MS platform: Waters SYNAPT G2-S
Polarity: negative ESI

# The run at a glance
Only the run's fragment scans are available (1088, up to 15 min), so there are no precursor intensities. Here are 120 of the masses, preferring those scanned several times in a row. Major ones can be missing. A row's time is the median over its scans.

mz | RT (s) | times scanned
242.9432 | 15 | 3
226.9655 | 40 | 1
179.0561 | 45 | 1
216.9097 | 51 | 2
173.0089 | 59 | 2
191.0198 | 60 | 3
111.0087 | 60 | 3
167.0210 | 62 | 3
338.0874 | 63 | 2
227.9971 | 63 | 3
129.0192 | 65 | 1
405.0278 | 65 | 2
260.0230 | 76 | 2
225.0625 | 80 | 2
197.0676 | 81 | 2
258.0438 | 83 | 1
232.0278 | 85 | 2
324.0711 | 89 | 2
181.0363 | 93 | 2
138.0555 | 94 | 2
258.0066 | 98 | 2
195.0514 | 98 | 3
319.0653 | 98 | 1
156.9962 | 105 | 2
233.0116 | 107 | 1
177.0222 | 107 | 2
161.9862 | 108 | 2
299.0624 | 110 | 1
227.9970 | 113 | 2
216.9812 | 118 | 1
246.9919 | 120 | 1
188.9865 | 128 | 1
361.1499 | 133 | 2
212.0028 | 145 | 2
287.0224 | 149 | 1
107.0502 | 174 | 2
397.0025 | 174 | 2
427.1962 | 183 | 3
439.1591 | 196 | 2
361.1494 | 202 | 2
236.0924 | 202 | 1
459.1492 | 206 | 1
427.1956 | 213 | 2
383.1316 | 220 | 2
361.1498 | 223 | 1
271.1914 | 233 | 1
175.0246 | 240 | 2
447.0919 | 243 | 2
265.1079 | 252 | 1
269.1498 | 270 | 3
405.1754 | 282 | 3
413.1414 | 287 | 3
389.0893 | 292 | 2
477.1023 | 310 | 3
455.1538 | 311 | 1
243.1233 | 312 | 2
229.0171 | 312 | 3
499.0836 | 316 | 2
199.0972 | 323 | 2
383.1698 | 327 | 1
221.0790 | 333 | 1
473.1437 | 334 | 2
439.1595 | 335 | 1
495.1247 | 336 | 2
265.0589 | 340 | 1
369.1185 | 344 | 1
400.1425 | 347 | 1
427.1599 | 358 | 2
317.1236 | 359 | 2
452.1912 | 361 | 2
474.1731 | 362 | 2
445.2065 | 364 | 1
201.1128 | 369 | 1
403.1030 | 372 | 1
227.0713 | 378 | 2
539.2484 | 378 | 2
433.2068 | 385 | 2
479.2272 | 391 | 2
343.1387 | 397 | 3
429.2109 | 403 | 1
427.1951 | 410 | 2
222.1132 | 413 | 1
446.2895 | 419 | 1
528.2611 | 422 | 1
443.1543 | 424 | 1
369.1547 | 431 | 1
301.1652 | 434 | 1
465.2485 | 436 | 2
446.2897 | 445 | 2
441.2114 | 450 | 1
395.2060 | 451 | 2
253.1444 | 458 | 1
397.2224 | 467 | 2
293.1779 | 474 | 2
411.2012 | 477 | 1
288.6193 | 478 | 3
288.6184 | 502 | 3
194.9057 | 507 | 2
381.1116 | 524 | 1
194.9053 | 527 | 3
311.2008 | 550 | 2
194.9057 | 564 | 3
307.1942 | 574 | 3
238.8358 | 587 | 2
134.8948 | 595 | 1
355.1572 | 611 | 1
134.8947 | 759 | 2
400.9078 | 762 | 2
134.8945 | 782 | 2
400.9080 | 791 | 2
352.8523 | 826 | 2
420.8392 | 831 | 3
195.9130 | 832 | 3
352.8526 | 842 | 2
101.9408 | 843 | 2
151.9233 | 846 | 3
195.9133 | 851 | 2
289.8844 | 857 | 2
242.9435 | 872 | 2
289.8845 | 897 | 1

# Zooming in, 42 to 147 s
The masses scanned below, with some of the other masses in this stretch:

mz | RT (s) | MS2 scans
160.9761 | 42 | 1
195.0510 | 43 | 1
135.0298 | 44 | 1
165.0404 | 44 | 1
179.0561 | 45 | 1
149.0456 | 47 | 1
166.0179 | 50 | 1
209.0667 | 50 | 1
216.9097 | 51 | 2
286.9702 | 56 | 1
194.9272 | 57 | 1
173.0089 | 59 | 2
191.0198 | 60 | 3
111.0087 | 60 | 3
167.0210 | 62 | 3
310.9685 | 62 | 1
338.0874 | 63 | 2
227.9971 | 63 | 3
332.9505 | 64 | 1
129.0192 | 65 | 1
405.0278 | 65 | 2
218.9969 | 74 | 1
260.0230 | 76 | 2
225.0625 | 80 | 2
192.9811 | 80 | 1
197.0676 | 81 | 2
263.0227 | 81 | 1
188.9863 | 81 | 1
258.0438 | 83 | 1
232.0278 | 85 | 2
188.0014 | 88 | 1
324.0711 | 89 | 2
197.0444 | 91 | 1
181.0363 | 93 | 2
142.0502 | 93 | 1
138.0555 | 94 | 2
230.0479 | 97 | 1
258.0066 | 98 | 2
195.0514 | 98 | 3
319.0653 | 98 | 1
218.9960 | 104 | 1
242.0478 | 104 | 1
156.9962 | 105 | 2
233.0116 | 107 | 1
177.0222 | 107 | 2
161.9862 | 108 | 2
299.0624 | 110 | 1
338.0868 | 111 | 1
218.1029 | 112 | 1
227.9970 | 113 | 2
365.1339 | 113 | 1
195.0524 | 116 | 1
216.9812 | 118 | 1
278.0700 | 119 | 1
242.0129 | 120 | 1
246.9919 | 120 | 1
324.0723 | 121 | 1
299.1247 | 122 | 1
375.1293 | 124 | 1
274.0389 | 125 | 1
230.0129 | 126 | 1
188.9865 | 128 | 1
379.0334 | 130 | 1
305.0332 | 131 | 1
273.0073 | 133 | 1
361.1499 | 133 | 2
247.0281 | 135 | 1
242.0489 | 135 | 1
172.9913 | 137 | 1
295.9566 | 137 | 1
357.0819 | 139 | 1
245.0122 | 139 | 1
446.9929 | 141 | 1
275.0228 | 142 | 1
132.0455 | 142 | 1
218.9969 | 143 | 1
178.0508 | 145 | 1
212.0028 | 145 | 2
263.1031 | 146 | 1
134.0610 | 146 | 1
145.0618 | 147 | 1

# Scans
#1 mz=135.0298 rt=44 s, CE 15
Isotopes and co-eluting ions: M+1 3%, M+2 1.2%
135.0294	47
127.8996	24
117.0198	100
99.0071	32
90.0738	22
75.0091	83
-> Composition C4H7O5-; not identified further. (p = 1.00).
Peak formulas, by exact mass: 75.0091 C2H3O3- (loss of C2H4O2); 117.0198 C4H5O4- (loss of H2O); 135.0294 precursor

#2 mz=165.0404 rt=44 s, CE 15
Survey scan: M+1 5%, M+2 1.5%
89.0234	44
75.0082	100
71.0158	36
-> Composition C5H9O6-; not identified further. (p = 1.00).
Peak formulas, by exact mass: 75.0082 C2H3O3- (loss of C3H6O3); 89.0234 C3H5O3- (loss of C2H4O3)

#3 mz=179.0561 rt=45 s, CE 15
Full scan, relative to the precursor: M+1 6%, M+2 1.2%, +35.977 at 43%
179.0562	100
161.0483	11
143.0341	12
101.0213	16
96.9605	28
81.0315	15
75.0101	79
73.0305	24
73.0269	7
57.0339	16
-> C6H11O6-; most likely C6H12O6 as [M-H]-. No structure assigned. (p = 0.98).
Peak formulas, by exact mass: 57.0339 C3H5O- (loss of C3H6O5); 73.0305 C3H5O2- (loss of C3H6O4); 75.0101 C2H3O3- (loss of C4H8O3); 143.0341 C6H7O4- (loss of 2 H2O); 179.0562 precursor

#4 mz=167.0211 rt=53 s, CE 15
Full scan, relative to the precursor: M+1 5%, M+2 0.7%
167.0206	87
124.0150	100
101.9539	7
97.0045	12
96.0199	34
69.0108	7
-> Composition C5H3N4O3-; not identified further. (p = 1.00). Class: Imidazopyrimidines.
Peak formulas, by exact mass: 69.0108 C2HN2O- (loss of C3H2N2O2); 96.0199 C3H2N3O- (loss of C2HNO2); 97.0045 C3HN2O2- (loss of C2H2N2O); 124.0150 C4H2N3O2- (loss of HNCO); 167.0206 precursor

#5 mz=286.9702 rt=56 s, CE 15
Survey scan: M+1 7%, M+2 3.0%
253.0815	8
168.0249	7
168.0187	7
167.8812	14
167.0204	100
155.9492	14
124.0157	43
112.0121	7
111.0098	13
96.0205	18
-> Ranked ion formulas (unconfirmed): C6H9O9P2-, score 0.10. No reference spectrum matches.

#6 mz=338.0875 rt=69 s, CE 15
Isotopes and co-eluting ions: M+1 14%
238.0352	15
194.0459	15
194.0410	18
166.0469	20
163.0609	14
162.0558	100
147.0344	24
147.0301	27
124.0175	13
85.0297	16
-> Ion formula probably C15H16NO8-. (p = 0.81).
Peak formulas, by exact mass: 85.0297 C4H5O2-; 147.0301 C5H7O5- (loss of C10H9NO3); 162.0558 C9H8NO2- (loss of C6H8O6); 194.0459 C9H8NO4- (loss of C6H8O4); 238.0352 C10H8NO6- (loss of C5H8O2)

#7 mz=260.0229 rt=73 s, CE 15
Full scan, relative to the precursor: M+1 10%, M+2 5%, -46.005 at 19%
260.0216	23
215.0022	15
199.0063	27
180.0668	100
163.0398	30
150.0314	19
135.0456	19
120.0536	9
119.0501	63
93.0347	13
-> Composition C9H10NO6S-; not identified further. (p = 1.00).
Peak formulas, by exact mass: 93.0347 C6H5O- (loss of C3H5NO5S); 119.0501 C8H7O- (loss of CH3NO5S); 135.0456 C8H7O2- (loss of CH3NO4S); 163.0398 C9H7O3- (loss of H3NO3S); 180.0668 C9H10NO3- (loss of SO3); 199.0063 C8H7O4S- (loss of CH3NO2); 215.0022 C8H7O5S- (loss of CH3NO); 260.0216 precursor

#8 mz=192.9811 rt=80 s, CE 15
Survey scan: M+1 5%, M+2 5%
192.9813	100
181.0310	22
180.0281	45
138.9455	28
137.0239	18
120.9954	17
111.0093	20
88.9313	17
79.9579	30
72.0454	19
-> Ion formula probably C5H5O6S-. A better scan would help confirm this.

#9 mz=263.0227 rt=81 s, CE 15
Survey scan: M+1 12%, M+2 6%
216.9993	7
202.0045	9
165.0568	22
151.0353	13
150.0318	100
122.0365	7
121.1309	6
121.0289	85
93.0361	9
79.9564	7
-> No formula scored well. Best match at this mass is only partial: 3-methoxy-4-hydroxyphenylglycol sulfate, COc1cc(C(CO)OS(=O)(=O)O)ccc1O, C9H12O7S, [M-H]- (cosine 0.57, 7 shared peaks).

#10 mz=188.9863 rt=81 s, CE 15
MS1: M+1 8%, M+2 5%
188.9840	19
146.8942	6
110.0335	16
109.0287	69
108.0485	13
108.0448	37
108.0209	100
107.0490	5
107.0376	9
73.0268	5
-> C6H5O5S-; most likely C6H6O5S as [M-H]-. No structure assigned. A better scan would help confirm this. (p = 0.77).
Peak formulas, by exact mass: 109.0287 C6H5O2- (loss of SO3)
Candidates for C6H6O5S [M-H]-, with the chance of each: Dobesilic acid, O=S(=O)(O)c1cc(O)ccc1O: 35%; Quinol sulfate, O=S(=O)(O)Oc1ccc(O)cc1: 9%; 2,3-dihydroxybenzenesulfonic acid, O=S(=O)(O)c1cccc(O)c1O: 4%; other: 52%

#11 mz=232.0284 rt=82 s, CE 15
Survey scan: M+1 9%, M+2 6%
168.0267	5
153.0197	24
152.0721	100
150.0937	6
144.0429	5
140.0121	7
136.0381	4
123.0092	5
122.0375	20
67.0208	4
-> C8H10NO5S-; most likely C8H11NO5S as [M-H]-. No structure assigned. (p = 0.94). Class: Organic sulfuric acids and derivatives.
Peak formulas, by exact mass: 152.0721 C8H10NO2- (loss of SO3); 153.0197 C7H5O4- (loss of CH5NOS)
Candidates for C8H11NO5S [M-H]-, with the chance of each: dopamine 3-O-sulfate, NCCc1ccc(O)c(OS(=O)(=O)O)c1: 10%; dopamine 4-O-sulfate, NCCc1ccc(OS(=O)(=O)O)c(O)c1: 9%; other: 81%

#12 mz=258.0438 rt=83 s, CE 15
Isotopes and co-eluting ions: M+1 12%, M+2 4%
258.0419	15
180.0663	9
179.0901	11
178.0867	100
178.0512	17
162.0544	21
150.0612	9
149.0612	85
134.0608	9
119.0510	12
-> Ion formula probably C10H12NO5S-. A better scan would help confirm this. (p = 0.70).
Peak formulas, by exact mass: 119.0510 C8H7O- (loss of C2H5NO4S); 134.0608 C8H8NO- (loss of C2H4O4S); 149.0612 C9H9O2- (loss of CH3NO3S); 178.0512 C9H8NO3- (loss of CH4O2S); 178.0867 C10H12NO2- (loss of SO3); 180.0663 C9H10NO3- (loss of CH2O2S); 258.0419 precursor

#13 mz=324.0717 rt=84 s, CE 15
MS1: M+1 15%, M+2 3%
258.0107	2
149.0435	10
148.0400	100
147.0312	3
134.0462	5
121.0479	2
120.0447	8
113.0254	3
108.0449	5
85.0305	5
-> C14H14NO8-; most likely C14H15NO8 as [M-H]-. No structure assigned. (p = 0.73).
Peak formulas, by exact mass: 85.0305 C4H5O2-; 108.0449 C6H6NO-; 120.0447 C7H6NO-; 134.0462 C4H8NO4- (loss of C10H6O4); 148.0400 C8H6NO2- (loss of C6H8O6)

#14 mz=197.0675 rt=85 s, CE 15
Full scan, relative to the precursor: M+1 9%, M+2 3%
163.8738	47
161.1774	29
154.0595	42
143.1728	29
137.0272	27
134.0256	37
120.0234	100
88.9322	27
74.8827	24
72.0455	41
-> Ion formula probably C7H9N4O3-. May be an in-source fragment. Some main peaks are unassigned, so the spectrum may be mixed.

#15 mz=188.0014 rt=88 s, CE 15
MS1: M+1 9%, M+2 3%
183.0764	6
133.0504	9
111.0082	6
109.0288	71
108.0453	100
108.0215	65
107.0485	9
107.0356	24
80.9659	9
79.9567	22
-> C6H6NO4S-; most likely C6H7NO4S as [M-H]-. No structure assigned. (p = 0.96).
Peak formulas, by exact mass: 80.9659 HO3S- (loss of C6H5NO); 108.0453 C6H6NO- (loss of SO3); 109.0288 C6H5O2- (loss of HNO2S); 111.0082 C5H3O3- (loss of CH3NOS)
Candidates for C6H7NO4S [M-H]-, with the chance of each: 2-aminophenol-4-sulfonic acid, Nc1cc(S(=O)(=O)O)ccc1O: 7%; Cc1ccc(OS(=O)(=O)O)cn1 (in silico): 3%; other: 90%

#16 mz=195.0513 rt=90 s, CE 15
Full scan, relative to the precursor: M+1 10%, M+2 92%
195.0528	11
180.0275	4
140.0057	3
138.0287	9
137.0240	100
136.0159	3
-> C7H7N4O3-; most likely C7H8N4O3 as [M-H]-. No structure assigned.

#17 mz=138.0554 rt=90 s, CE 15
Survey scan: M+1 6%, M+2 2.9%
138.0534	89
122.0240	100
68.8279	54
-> C7H8NO2-; most likely C7H9NO2 as [M-H]-. No structure assigned. A better scan would help confirm this. (p = 0.86).
Peak formulas, by exact mass: 122.0240 C6H4NO2- (loss of CH4)

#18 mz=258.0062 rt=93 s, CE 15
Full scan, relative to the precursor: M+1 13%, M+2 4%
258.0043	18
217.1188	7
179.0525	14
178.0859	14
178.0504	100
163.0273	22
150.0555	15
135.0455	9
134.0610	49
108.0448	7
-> C9H8NO6S-; most likely C9H9NO6S as [M-H]-. No structure assigned. (p = 0.94).
Peak formulas, by exact mass: 108.0448 C6H6NO- (loss of C3H2O5S); 134.0610 C8H8NO- (loss of CO5S); 135.0455 C8H7O2- (loss of CHNO4S); 150.0555 C8H8NO2- (loss of CO4S); 178.0504 C9H8NO3- (loss of SO3)

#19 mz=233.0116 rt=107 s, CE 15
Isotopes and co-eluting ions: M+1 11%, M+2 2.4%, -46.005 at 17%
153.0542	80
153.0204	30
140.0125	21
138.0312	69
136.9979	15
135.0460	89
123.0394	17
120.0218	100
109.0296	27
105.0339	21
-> Composition C8H9O6S-; not identified further. (p = 0.98). Class: Organic sulfuric acids and derivatives.
Peak formulas, by exact mass: 105.0339 C7H5O- (loss of CH4O5S); 109.0296 C6H5O2- (loss of C2H4O4S); 135.0460 C8H7O2- (loss of H2O4S); 153.0204 C7H5O4- (loss of CH4O2S)

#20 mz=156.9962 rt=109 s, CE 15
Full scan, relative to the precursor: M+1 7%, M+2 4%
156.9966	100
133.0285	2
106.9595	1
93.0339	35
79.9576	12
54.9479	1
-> [M-H]- of C6H6O3S; best candidate, uncertain: Benzenesulfonic acid, O=S(=O)(O)c1ccccc1. (p = 0.70). Class: Benzene and substituted derivatives.
Peak formulas, by exact mass: 93.0339 C6H5O- (loss of O2S); 156.9966 precursor
Candidates for C6H6O3S [M-H]-, with the chance of each: Benzenesulfonic acid, O=S(=O)(O)c1ccccc1: 70%; other: 30%

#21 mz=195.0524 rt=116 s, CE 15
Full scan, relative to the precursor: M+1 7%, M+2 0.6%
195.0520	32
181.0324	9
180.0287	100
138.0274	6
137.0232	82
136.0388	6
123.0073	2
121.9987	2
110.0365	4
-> C7H7N4O3-; most likely C7H8N4O3 as [M-H]-. No structure assigned. (p = 0.99).
Peak formulas, by exact mass: 110.0365 C4H4N3O- (loss of C3H3NO2); 195.0520 precursor
Candidates for C7H8N4O3 [M-H]-, with the chance of each: 1,7-dimethyluric acid, Cn1c(=O)[nH]c2[nH]c(=O)n(C)c2c1=O: 40%; 6,8-dihydroxy-3,7-dimethylpurin-2-one, Cn1c(=O)[nH]c(=O)c2c1[nH]c(=O)n2C: 7%; 3-hydroxy-1,8-dimethyl-7H-purine-2,6-dione, Cc1nc2c([nH]1)c(=O)n(C)c(=O)n2O: 5%; 1,9-dimethyluric acid, Cn1c(=O)[nH]c2c([nH]c(=O)n2C)c1=O: 3%; other: 45%

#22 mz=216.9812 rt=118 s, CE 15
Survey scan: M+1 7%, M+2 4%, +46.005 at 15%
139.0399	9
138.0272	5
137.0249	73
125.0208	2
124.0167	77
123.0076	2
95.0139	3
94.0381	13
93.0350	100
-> C7H5O6S-; most likely C7H6O6S as [M-H]-. No structure assigned. (p = 0.95). Class: Organic sulfuric acids and derivatives.
Peak formulas, by exact mass: 93.0350 C6H5O- (loss of CO5S); 137.0249 C7H5O3- (loss of SO3)

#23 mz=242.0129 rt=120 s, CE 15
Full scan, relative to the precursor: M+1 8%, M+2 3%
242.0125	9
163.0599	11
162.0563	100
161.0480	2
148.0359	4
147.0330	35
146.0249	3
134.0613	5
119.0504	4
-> C9H8NO5S-; most likely C9H9NO5S as [M-H]-. No structure assigned. (p = 0.98). Class: Organic sulfuric acids and derivatives.
Peak formulas, by exact mass: 134.0613 C8H8NO- (loss of CO4S); 162.0563 C9H8NO2- (loss of SO3); 242.0125 precursor
Candidates for C9H9NO5S [M-H]-, with the chance of each: CC1C(=O)Nc2ccc(OS(=O)(=O)O)cc21 (in silico): 13%; 1-methyl-5,6-dioxo-2,3-dihydroindole-2-sulfonic acid, CN1C2=CC(=O)C(=O)C=C2CC1S(=O)(=O)O: 7%; other: 80%

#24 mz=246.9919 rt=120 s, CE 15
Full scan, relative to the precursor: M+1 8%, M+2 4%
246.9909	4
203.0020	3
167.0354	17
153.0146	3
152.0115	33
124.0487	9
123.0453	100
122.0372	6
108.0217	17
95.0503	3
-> C8H7O7S-; most likely C8H8O7S as [M-H]-. No structure assigned. (p = 0.99). Class: Organic sulfuric acids and derivatives.
Peak formulas, by exact mass: 123.0453 C7H7O2- (loss of CO5S); 167.0354 C8H7O4- (loss of SO3); 246.9909 precursor

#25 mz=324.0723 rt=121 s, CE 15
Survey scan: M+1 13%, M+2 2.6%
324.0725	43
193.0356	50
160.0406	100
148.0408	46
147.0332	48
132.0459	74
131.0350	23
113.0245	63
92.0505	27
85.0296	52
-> C14H14NO8-; most likely C14H15NO8 as [M-H]-. No structure assigned. (p = 0.98).
Peak formulas, by exact mass: 85.0296 C4H5O2-; 92.0505 C6H6N-; 113.0245 C5H5O3-; 131.0350 C5H7O4- (loss of C9H7NO4); 132.0459 C8H6NO- (loss of C6H8O7); 148.0408 C8H6NO2- (loss of C6H8O6); 160.0406 C9H6NO2- (loss of C5H8O6); 193.0356 C6H9O7- (loss of C8H5NO); 324.0725 precursor

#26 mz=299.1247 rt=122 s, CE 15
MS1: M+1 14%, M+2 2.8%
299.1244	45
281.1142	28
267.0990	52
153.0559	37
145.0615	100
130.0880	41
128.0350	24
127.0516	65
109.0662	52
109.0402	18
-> Composition C13H19N2O6-; not identified further. (p = 0.96). Class: Carboxylic acids and derivatives.
Peak formulas, by exact mass: 109.0402 C5H5N2O- (loss of C8H14O5); 109.0662 C7H9O- (loss of C6H10N2O5); 127.0516 C5H7N2O2- (loss of C8H12O4); 128.0350 C5H6NO3- (loss of C8H13NO3); 130.0880 C6H12NO2- (loss of C7H7NO4); 145.0615 C5H9N2O3- (loss of C8H10O3); 153.0559 C8H9O3- (loss of C5H10N2O3); 267.0990 C12H15N2O5- (loss of CH4O); 281.1142 C13H17N2O5- (loss of H2O); 299.1244 precursor

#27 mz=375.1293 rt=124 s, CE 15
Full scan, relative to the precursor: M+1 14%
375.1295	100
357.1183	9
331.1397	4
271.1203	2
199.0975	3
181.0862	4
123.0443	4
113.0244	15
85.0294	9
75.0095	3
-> C16H23O10-; most likely C16H24O10 as [M-H]-. No structure assigned. (p = 0.96).
Peak formulas, by exact mass: 75.0095 C2H3O3-; 85.0294 C4H5O2-; 113.0244 C5H5O3-; 123.0443 C7H7O2-; 181.0862 C10H13O3- (loss of C6H10O7); 199.0975 C10H15O4- (loss of C6H8O6); 271.1203 C13H19O6- (loss of C3H4O4); 331.1397 C15H23O8- (loss of CO2); 357.1183 C16H21O9- (loss of H2O); 375.1295 precursor

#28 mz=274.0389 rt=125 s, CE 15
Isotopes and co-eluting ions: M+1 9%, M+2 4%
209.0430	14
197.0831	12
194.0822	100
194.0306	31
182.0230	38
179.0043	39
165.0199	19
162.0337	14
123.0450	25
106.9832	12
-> Ion formula probably C10H12NO6S-. (p = 0.57).
Peak formulas, by exact mass: 123.0450 C7H7O2- (loss of C3H5NO4S); 165.0199 C8H5O4- (loss of C2H7NO2S); 194.0822 C10H12NO3- (loss of SO3)

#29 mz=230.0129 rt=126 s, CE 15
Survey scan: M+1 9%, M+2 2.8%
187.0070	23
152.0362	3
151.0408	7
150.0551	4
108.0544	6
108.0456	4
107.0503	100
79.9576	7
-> C8H8NO5S-; most likely C8H9NO5S as [M-H]-. No structure assigned. (p = 0.99).
Peak formulas, by exact mass: 107.0503 C7H7O- (loss of CHNO4S); 151.0408 C8H7O3- (loss of HNO2S); 187.0070 C7H7O4S- (loss of HNCO)
Candidates for C8H9NO5S [M-H]-, with the chance of each: NC(=O)Cc1cccc(OS(=O)(=O)O)c1 (in silico): 18%; other: 82%

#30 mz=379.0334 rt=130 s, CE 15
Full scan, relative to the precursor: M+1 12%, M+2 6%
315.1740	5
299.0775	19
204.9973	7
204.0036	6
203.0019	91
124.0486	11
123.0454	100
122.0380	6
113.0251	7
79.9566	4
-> C13H15O11S-; most likely C13H16O11S as [M-H]-. No structure assigned. (p = 0.96). Class: Organooxygen compounds.
Peak formulas, by exact mass: 113.0251 C5H5O3-; 123.0454 C7H7O2-; 203.0019 C7H7O5S- (loss of C6H8O6); 299.0775 C13H15O8- (loss of SO3)

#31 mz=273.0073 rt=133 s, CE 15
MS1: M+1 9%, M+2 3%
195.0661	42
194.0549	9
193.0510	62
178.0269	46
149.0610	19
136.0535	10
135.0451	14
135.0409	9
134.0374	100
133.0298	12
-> C10H9O7S-; most likely C10H10O7S as [M-H]-. No structure assigned. (p = 0.99). Class: Cinnamic acids and derivatives.
Peak formulas, by exact mass: 133.0298 C8H5O2- (loss of C2H4O5S); 135.0451 C8H7O2- (loss of C2H2O5S); 149.0610 C9H9O2- (loss of CO5S); 193.0510 C10H9O4- (loss of SO3)
Candidates for C10H10O7S [M-H]-, with the chance of each: ferulic acid 4-sulfate, COc1cc(C=CC(=O)O)ccc1OS(=O)(=O)O: 34%; Isoferulic acid 3-sulfate, COc1ccc(C=CC(=O)O)cc1OS(=O)(=O)O: 5%; COc1ccc(C=CC(=O)O)c(OS(=O)(=O)O)c1 (in silico): 5%; other: 56%

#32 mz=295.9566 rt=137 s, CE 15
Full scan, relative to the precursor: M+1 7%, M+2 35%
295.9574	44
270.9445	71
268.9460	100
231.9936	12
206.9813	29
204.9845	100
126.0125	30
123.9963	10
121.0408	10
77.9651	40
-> [M-H]- of C7H8ClN3O4S2: Hydrochlorothiazide, NS(=O)(=O)c1cc2c(cc1Cl)NCNS2(=O)=O. (p = 0.99).
Peak formulas, by exact mass: 121.0408 C6H5N2O- (loss of CH2ClNO3S2); 204.9845 C6H6ClN2O2S- (loss of CHNO2S); 231.9936 C7H7ClN3O2S- (loss of O2S); 268.9460 C6H6ClN2O4S2- (loss of HCN); 295.9574 precursor
Candidates for C7H8ClN3O4S2 [M-H]-, with the chance of each: Hydrochlorothiazide, NS(=O)(=O)c1cc2c(cc1Cl)NCNS2(=O)=O: 99%; other: 1%

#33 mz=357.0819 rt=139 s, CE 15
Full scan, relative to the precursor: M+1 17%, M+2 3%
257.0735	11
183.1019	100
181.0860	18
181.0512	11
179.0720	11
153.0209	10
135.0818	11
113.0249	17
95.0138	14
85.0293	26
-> Ion formula probably C15H17O10-.

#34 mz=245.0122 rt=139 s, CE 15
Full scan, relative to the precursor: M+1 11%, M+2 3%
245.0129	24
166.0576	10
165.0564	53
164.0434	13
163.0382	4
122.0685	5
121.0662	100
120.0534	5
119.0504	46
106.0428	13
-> Level 3: C9H10O6S | [M-H]- | 3-(3-Hydroxyphenyl)propionic acid sulfate or isomer | O=C(O)CCc1cccc(OS(=O)(=O)O)c1. Compound class: Phenylpropanoids and polyketides / Phenylpropanoic acids.
Peak formulas, by exact mass: 119.0504 C8H7O- (loss of CH2O5S); 121.0662 C8H9O- (loss of CO5S); 165.0564 C9H9O3- (loss of SO3); 245.0129 precursor

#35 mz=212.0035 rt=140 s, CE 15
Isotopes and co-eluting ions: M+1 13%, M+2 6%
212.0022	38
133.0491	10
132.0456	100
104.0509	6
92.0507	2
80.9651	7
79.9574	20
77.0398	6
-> Composition C8H6NO4S-; not identified further. (p = 0.99).
Peak formulas, by exact mass: 77.0398 C6H5- (loss of C2HNO4S); 80.9651 HO3S- (loss of C8H5NO); 104.0509 C7H6N- (loss of CO4S); 132.0456 C8H6NO- (loss of SO3); 212.0022 precursor

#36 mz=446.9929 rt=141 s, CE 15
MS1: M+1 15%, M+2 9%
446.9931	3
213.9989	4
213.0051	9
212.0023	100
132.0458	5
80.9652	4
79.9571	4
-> Ranked ion formulas (unconfirmed): C13H11N4O10S2-, score 0.11. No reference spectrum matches.

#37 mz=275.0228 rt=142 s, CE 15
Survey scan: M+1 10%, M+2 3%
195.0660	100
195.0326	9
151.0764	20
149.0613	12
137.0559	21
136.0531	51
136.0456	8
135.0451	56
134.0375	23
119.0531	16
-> [M-H]- of C10H12O7S; a weak lead is Dihydro-ferulic acid sulfate, COc1cc(CCC(=O)O)ccc1OS(=O)(=O)O or something close to it. (p = 0.69). Class: Phenylpropanoic acids.
Peak formulas, by exact mass: 135.0451 C8H7O2- (loss of C2H4O5S); 149.0613 C9H9O2- (loss of CH2O5S); 151.0764 C9H11O2- (loss of CO5S); 195.0660 C10H11O4- (loss of SO3)
Candidates for C10H12O7S [M-H]-, with the chance of each: Dihydro-ferulic acid sulfate, COc1cc(CCC(=O)O)ccc1OS(=O)(=O)O: 23%; COc1ccc(CCC(=O)O)cc1OS(=O)(=O)O: 9%; other: 68%

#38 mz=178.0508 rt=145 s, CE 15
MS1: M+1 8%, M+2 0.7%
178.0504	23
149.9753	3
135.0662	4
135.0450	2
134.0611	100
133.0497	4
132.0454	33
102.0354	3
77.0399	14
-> Composition C9H8NO3-; not identified further. (p = 1.00).
Peak formulas, by exact mass: 77.0399 C6H5- (loss of C3H3NO3); 132.0454 C8H6NO- (loss of CH2O2); 134.0611 C8H8NO- (loss of CO2); 178.0504 precursor

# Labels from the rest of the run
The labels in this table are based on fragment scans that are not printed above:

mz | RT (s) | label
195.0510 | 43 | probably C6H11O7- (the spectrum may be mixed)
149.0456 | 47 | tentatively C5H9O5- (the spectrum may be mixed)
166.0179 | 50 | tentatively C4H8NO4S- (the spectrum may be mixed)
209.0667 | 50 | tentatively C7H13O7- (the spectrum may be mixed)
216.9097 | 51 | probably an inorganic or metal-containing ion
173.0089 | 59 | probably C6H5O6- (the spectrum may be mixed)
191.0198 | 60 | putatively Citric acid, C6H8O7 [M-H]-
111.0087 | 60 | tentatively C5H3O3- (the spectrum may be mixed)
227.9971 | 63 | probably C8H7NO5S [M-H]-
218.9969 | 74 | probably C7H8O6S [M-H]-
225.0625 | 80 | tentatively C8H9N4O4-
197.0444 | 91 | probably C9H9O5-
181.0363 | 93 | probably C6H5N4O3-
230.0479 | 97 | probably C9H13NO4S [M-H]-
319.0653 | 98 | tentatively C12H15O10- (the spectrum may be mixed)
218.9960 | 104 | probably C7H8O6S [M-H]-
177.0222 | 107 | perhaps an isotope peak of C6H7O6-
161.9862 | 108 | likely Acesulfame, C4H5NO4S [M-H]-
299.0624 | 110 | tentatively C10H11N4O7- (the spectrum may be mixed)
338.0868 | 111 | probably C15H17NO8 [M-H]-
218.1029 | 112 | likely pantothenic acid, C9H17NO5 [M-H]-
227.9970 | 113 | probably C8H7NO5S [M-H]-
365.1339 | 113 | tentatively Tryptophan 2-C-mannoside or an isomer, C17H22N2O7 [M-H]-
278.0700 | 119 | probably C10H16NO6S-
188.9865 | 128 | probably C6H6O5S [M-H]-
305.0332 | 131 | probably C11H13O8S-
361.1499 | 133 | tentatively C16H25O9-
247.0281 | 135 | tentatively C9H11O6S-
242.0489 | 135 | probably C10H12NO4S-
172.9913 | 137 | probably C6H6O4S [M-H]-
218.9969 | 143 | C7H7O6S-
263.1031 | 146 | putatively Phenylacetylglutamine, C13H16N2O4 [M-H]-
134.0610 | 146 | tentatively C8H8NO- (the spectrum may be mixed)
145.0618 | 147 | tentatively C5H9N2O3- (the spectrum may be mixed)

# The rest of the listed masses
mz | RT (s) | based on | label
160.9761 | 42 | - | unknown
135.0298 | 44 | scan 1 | C4H7O5-
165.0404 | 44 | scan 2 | C5H9O6-
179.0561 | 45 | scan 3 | probably C6H12O6 [M-H]-
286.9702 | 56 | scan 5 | unknown
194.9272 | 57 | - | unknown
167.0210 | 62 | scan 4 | C5H3N4O3-
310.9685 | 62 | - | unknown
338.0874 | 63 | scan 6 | tentatively C15H16NO8-
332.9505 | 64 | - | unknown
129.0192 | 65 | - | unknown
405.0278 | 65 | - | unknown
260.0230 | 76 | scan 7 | C9H10NO6S-
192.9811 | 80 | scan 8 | tentatively C5H5O6S-
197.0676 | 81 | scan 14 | tentatively C7H9N4O3- (the spectrum may be mixed)
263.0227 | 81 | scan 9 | unknown
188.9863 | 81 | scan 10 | probably C6H6O5S [M-H]-
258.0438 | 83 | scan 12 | tentatively C10H12NO5S-
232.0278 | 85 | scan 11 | probably C8H11NO5S [M-H]-
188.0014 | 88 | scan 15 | probably C6H7NO4S [M-H]-
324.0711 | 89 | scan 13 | probably C14H15NO8 [M-H]-
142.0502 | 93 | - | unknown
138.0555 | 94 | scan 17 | probably C7H9NO2 [M-H]-
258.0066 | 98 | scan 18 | probably C9H9NO6S [M-H]-
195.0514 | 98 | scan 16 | probably C7H8N4O3 [M-H]-
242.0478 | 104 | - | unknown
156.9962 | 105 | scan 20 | tentatively Benzenesulfonic acid, C6H6O3S [M-H]-, usually a lab contaminant
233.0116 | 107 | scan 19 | C8H9O6S-
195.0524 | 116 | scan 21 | probably C7H8N4O3 [M-H]-
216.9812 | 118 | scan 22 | probably C7H6O6S [M-H]-
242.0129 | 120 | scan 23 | probably C9H9NO5S [M-H]-
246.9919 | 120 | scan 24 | probably C8H8O7S [M-H]-
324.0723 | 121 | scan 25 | probably C14H15NO8 [M-H]-
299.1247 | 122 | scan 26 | C13H19N2O6-
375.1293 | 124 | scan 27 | probably C16H24O10 [M-H]-
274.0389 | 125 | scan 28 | tentatively C10H12NO6S-
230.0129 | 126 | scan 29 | probably C8H9NO5S [M-H]-
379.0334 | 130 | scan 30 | probably C13H16O11S [M-H]-
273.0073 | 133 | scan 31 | probably C10H10O7S [M-H]-
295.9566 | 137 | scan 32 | Hydrochlorothiazide, C7H8ClN3O4S2 [M-H]-
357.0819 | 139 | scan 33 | tentatively C15H17O10-
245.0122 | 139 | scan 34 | tentatively 3-(3-Hydroxyphenyl)propionic acid sulfate or an isomer, C9H10O6S [M-H]-
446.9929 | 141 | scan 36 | unknown
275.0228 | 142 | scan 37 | tentatively Dihydro-ferulic acid sulfate or an isomer, C10H12O7S [M-H]-
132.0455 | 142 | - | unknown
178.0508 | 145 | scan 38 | C9H8NO3-
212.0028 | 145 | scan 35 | C8H6NO4S-